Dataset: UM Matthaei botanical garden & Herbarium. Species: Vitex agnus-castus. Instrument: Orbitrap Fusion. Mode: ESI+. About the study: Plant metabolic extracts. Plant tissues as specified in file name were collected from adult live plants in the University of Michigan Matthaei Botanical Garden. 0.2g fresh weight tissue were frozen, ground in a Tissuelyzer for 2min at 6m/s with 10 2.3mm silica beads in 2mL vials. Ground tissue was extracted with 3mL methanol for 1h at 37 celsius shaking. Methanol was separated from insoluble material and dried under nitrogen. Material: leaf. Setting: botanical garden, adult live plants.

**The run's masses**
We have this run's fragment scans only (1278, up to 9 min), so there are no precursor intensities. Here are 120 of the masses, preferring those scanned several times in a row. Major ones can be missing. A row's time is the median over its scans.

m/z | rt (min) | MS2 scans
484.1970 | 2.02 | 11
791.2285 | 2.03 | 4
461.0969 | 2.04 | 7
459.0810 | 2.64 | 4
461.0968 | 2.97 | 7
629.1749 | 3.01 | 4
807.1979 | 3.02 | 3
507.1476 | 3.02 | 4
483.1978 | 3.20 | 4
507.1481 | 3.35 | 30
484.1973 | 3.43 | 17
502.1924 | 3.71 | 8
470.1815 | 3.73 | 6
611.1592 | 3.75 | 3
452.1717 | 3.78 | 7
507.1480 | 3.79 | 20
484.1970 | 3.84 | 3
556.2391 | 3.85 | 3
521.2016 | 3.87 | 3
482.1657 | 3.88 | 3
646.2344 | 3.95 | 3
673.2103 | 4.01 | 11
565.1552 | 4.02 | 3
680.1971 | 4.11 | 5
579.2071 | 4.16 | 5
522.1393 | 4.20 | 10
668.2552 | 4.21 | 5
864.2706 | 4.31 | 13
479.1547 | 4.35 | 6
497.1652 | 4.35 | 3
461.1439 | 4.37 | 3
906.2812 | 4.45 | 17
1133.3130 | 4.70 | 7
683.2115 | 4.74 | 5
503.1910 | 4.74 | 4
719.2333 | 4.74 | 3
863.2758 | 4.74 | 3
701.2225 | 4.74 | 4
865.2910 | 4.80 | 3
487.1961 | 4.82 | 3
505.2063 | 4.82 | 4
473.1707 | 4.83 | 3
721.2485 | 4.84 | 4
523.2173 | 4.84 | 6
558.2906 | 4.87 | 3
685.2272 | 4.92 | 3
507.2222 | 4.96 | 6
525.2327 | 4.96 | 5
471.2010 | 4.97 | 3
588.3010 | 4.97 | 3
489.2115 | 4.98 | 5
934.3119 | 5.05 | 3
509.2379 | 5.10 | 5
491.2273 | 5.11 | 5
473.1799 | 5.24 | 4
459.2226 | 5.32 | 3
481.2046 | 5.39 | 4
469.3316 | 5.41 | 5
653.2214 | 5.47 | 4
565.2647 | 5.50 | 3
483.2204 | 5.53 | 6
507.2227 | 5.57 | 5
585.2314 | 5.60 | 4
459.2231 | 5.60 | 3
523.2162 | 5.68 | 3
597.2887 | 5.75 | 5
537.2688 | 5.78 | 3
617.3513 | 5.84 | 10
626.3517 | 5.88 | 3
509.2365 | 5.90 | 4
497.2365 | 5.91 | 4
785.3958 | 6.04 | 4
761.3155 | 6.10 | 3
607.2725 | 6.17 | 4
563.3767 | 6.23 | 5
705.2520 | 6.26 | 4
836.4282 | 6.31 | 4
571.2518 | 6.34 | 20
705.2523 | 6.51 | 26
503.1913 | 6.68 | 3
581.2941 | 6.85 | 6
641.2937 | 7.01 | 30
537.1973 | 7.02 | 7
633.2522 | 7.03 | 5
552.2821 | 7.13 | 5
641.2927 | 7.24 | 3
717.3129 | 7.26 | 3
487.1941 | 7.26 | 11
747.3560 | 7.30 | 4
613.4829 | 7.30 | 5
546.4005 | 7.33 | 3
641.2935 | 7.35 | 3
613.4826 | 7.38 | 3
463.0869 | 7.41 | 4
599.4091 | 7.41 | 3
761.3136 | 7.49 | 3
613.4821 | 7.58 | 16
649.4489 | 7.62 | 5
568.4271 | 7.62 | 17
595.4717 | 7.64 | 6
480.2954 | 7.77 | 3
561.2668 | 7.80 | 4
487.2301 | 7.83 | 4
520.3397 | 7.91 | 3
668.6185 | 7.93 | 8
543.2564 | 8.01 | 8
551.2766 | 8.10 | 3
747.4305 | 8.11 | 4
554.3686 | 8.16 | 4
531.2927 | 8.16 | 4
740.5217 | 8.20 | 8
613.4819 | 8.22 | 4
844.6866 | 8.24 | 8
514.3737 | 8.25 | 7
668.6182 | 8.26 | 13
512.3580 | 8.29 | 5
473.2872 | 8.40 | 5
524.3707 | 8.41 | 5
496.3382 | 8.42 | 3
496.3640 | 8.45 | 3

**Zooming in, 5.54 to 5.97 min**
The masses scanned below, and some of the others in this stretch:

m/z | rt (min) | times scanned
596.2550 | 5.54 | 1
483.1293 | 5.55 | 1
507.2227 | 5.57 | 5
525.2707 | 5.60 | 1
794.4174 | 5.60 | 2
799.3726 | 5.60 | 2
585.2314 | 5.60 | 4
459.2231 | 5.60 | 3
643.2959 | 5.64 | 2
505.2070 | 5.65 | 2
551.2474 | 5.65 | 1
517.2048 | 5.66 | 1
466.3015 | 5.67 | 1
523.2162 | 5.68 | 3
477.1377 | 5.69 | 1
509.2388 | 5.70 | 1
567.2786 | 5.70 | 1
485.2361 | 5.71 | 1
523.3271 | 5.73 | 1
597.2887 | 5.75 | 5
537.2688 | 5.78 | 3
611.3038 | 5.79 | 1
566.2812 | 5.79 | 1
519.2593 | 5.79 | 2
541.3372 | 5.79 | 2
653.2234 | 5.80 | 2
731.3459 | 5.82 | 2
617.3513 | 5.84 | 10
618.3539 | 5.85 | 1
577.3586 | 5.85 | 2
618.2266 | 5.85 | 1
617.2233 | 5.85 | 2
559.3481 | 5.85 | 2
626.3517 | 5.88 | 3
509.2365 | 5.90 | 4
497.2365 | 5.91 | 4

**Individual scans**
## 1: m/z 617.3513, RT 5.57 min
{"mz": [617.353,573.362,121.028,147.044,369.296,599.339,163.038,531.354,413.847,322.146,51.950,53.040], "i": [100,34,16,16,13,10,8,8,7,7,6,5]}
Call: C29H54NaO12+; most likely C29H54O12 as [M+Na]+. No structure assigned. This scan alone may not settle the call. Estimated probability 0.81.
Assigned peaks: 617.353: precursor; 599.339: C29H52NaO11+; 573.362: C28H54NaO10+; 531.354: C28H51O9+; 163.038: C9H7O3+; 147.044: C9H7O2+; 121.028: C7H5O2+

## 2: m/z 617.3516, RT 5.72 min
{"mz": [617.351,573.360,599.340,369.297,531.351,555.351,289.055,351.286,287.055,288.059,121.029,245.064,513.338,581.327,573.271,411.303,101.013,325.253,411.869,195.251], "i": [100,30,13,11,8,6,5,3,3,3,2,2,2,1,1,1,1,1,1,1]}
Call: C29H54NaO12+; most likely C29H54O12 as [M+Na]+. No structure assigned. Estimated probability 0.88.
Assigned peaks: 617.351: precursor; 599.340: C29H52NaO11+; 573.360: C28H54NaO10+; 555.351: C28H52NaO9+; 531.351: C26H52NaO9+; 513.338: C26H50NaO8+; 369.297: C20H42NaO4+; 351.286: C20H40NaO3+; 289.055: C11H13O9+; 245.064: C8H14NaO7+; 121.029: C7H5O2+

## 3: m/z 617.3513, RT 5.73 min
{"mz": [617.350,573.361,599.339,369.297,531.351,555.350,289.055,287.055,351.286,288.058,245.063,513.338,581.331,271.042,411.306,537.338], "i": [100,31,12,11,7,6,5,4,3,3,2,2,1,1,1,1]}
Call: C29H54NaO12+; most likely C29H54O12 as [M+Na]+. No structure assigned. Estimated probability 0.89.
Assigned peaks: 617.350: precursor; 599.339: C29H52NaO11+; 573.361: C28H54NaO10+; 555.350: C28H52NaO9+; 531.351: C26H52NaO9+; 513.338: C26H50NaO8+; 369.297: C20H42NaO4+; 351.286: C20H40NaO3+; 245.063: C8H14NaO7+

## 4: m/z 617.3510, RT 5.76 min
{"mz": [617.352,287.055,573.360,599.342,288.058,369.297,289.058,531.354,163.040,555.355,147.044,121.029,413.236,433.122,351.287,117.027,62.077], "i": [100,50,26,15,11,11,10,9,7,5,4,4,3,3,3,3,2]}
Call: C29H54NaO12+; most likely C29H54O12 as [M+Na]+. No structure assigned.

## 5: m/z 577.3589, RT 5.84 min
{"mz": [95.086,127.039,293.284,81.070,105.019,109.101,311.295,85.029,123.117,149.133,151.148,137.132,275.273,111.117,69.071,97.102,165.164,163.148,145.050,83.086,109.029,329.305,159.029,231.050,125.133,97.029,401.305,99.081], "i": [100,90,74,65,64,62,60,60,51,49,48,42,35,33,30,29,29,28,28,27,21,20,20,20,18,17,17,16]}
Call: Tentative composition C29H53O11+. This ion alone may not settle the call. Estimated probability 0.78.
Assigned peaks: 401.305: C26H41O3+; 329.305: C20H41O3+; 311.295: C20H39O2+; 293.284: C20H37O+; 275.273: C20H35+; 231.050: C9H11O7+; 165.164: C12H21+; 163.148: C12H19+; 159.029: C6H7O5+; 151.148: C11H19+; 149.133: C11H17+; 145.050: C6H9O4+; 137.132: C10H17+; 127.039: C6H7O3+; 125.133: C9H17+; 123.117: C9H15+; 111.117: C8H15+; 109.101: C8H13+; 109.029: C6H5O2+; 105.019: C3H5O4+; 99.081: C6H11O+; 97.102: C7H13+; 97.029: C5H5O2+; 95.086: C7H11+; 85.029: C4H5O2+; 83.086: C6H11+; 81.070: C6H9+; 69.071: C5H9+

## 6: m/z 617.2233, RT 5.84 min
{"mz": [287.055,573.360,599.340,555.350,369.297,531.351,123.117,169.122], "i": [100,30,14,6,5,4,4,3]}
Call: C31H37O13+; most likely C31H36O13 as [M+H]+. No structure assigned. Estimated probability 0.91. Likely class: Flavonoids.
Assigned peaks: 287.055: C15H11O6+

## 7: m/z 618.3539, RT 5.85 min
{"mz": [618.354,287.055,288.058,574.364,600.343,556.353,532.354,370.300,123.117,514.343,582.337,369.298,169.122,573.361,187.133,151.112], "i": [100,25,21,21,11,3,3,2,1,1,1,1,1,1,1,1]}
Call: The ion is C29H54NaO12+. The selected precursor is its M+1 isotope peak.

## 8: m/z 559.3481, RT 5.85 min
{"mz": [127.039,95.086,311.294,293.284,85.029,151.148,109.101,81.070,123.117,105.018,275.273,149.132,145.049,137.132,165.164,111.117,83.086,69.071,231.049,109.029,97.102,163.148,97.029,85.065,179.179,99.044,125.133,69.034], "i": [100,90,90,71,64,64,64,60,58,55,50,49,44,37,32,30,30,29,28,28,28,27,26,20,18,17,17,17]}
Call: Tentative composition C29H51O10+. Estimated probability 0.81.
Assigned peaks: 311.294: C20H39O2+; 293.284: C20H37O+; 275.273: C20H35+; 231.049: C9H11O7+; 179.179: C13H23+; 165.164: C12H21+; 163.148: C12H19+; 151.148: C11H19+; 149.132: C11H17+; 145.049: C6H9O4+; 137.132: C10H17+; 127.039: C6H7O3+; 125.133: C9H17+; 123.117: C9H15+; 111.117: C8H15+; 109.101: C8H13+; 109.029: C6H5O2+; 105.018: C3H5O4+; 99.044: C5H7O2+; 97.102: C7H13+; 97.029: C5H5O2+; 95.086: C7H11+; 85.065: C5H9O+; 85.029: C4H5O2+; 83.086: C6H11+; 81.070: C6H9+; 69.071: C5H9+; 69.034: C4H5O+

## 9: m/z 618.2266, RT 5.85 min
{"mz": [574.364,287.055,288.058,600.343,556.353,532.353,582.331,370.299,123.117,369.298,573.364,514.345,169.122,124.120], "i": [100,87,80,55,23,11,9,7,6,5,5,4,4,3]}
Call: The ion is C31H37O13+. The selected precursor is its M+1 isotope peak.

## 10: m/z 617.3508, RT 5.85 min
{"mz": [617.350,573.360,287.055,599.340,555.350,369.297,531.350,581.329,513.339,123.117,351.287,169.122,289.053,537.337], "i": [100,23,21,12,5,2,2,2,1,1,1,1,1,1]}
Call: C29H54NaO12+; most likely C29H54O12 as [M+Na]+. No structure assigned. Estimated probability 0.90.
Assigned peaks: 617.350: precursor; 599.340: C29H52NaO11+; 573.360: C28H54NaO10+; 555.350: C28H52NaO9+; 531.350: C26H52NaO9+; 513.339: C26H50NaO8+; 369.297: C20H42NaO4+

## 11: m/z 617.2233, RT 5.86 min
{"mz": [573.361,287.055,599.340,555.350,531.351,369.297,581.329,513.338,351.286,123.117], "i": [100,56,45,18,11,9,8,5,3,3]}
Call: C31H37O13+; most likely C31H36O13 as [M+H]+. No structure assigned.

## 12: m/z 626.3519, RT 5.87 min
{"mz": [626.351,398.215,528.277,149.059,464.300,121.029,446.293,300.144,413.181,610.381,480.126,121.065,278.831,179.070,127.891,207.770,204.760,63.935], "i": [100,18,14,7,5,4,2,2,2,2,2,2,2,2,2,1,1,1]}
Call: Formula candidates: C30H53NNaO11+ 0.24. Precursor loses C6H10O5 to 464.300.

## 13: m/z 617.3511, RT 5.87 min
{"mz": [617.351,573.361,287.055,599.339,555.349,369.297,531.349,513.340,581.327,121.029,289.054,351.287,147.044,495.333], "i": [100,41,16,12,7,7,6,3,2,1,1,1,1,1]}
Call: C29H54NaO12+; most likely C29H54O12 as [M+Na]+. No structure assigned. Estimated probability 0.90.
Assigned peaks: 617.351: precursor; 599.339: C29H52NaO11+; 573.361: C28H54NaO10+; 555.349: C28H52NaO9+; 531.349: C26H52NaO9+; 369.297: C20H42NaO4+

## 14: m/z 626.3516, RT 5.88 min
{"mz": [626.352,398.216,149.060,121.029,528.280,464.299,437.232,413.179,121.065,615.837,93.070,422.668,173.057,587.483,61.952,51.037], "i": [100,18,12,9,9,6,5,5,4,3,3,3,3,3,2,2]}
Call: Formula candidates: C36H52NO6S+ 0.10. Precursor loses C6H10O5 to 464.299. Small ions: 93.070 C7H9+.

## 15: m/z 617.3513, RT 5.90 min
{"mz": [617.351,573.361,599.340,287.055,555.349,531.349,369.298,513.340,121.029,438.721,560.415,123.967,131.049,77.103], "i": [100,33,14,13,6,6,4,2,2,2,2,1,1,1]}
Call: C29H54NaO12+; most likely C29H54O12 as [M+Na]+. No structure assigned. Estimated probability 0.89.
Assigned peaks: 617.351: precursor; 599.340: C29H52NaO11+; 573.361: C28H54NaO10+; 555.349: C28H52NaO9+; 531.349: C26H52NaO9+; 369.298: C20H42NaO4+; 131.049: C9H7O+; 121.029: C7H5O2+

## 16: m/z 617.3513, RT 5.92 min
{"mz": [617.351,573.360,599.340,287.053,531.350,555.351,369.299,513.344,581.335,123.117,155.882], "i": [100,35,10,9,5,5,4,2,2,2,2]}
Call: C29H54NaO12+; most likely C29H54O12 as [M+Na]+. No structure assigned. Estimated probability 0.90.
Assigned peaks: 617.351: precursor; 599.340: C29H52NaO11+; 573.360: C28H54NaO10+; 555.351: C28H52NaO9+; 531.350: C26H52NaO9+; 513.344: C28H49O8+; 123.117: C9H15+

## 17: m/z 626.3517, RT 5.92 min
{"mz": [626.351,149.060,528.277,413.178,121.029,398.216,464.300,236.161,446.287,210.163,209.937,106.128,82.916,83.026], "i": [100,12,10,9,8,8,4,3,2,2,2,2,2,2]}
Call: Tentative composition C32H52NO11+. This scan alone may not settle the call. Estimated probability 0.64.
Assigned peaks: 626.351: precursor; 464.300: C26H42NO6+; 398.216: C20H32NO7+; 149.060: C9H9O2+; 121.029: C7H5O2+

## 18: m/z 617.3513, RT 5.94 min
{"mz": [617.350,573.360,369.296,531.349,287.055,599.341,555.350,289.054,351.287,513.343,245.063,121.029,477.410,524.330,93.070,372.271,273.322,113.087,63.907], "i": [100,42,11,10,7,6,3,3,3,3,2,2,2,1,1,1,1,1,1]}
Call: C29H54NaO12+; most likely C29H54O12 as [M+Na]+. No structure assigned. Estimated probability 0.89.
Assigned peaks: 617.350: precursor; 599.341: C29H52NaO11+; 573.360: C28H54NaO10+; 555.350: C28H52NaO9+; 531.349: C26H52NaO9+; 513.343: C28H49O8+; 369.296: C20H42NaO4+; 351.287: C20H40NaO3+; 289.054: C9H14NaO9+; 245.063: C8H14NaO7+

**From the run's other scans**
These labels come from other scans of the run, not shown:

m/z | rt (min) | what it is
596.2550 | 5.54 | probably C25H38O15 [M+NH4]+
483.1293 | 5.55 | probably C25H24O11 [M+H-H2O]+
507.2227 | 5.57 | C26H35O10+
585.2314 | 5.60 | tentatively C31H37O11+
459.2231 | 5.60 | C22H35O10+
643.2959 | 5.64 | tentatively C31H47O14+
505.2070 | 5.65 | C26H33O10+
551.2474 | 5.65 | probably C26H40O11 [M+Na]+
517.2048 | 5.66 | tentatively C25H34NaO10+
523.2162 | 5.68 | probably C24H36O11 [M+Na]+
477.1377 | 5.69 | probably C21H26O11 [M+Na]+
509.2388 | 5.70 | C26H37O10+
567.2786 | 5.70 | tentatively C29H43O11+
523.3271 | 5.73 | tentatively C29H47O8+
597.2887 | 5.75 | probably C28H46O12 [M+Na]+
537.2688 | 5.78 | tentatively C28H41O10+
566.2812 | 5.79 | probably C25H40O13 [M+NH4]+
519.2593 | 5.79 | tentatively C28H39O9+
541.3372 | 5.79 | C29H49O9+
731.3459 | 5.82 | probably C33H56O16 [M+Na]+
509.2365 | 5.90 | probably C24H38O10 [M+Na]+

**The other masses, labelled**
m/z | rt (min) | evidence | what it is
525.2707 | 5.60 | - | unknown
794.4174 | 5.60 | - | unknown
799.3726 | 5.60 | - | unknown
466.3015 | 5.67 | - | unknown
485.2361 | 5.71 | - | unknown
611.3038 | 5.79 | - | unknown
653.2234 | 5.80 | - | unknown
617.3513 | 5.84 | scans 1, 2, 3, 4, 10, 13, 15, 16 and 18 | probably C29H54O12 [M+Na]+
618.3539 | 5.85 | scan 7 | perhaps an isotope peak of C29H54NaO12+
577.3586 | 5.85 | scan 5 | tentatively C29H53O11+
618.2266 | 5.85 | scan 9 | perhaps an isotope peak of C31H37O13+
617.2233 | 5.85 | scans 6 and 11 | probably C31H36O13 [M+H]+
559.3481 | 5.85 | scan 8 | tentatively C29H51O10+
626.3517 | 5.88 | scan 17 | tentatively C32H52NO11+
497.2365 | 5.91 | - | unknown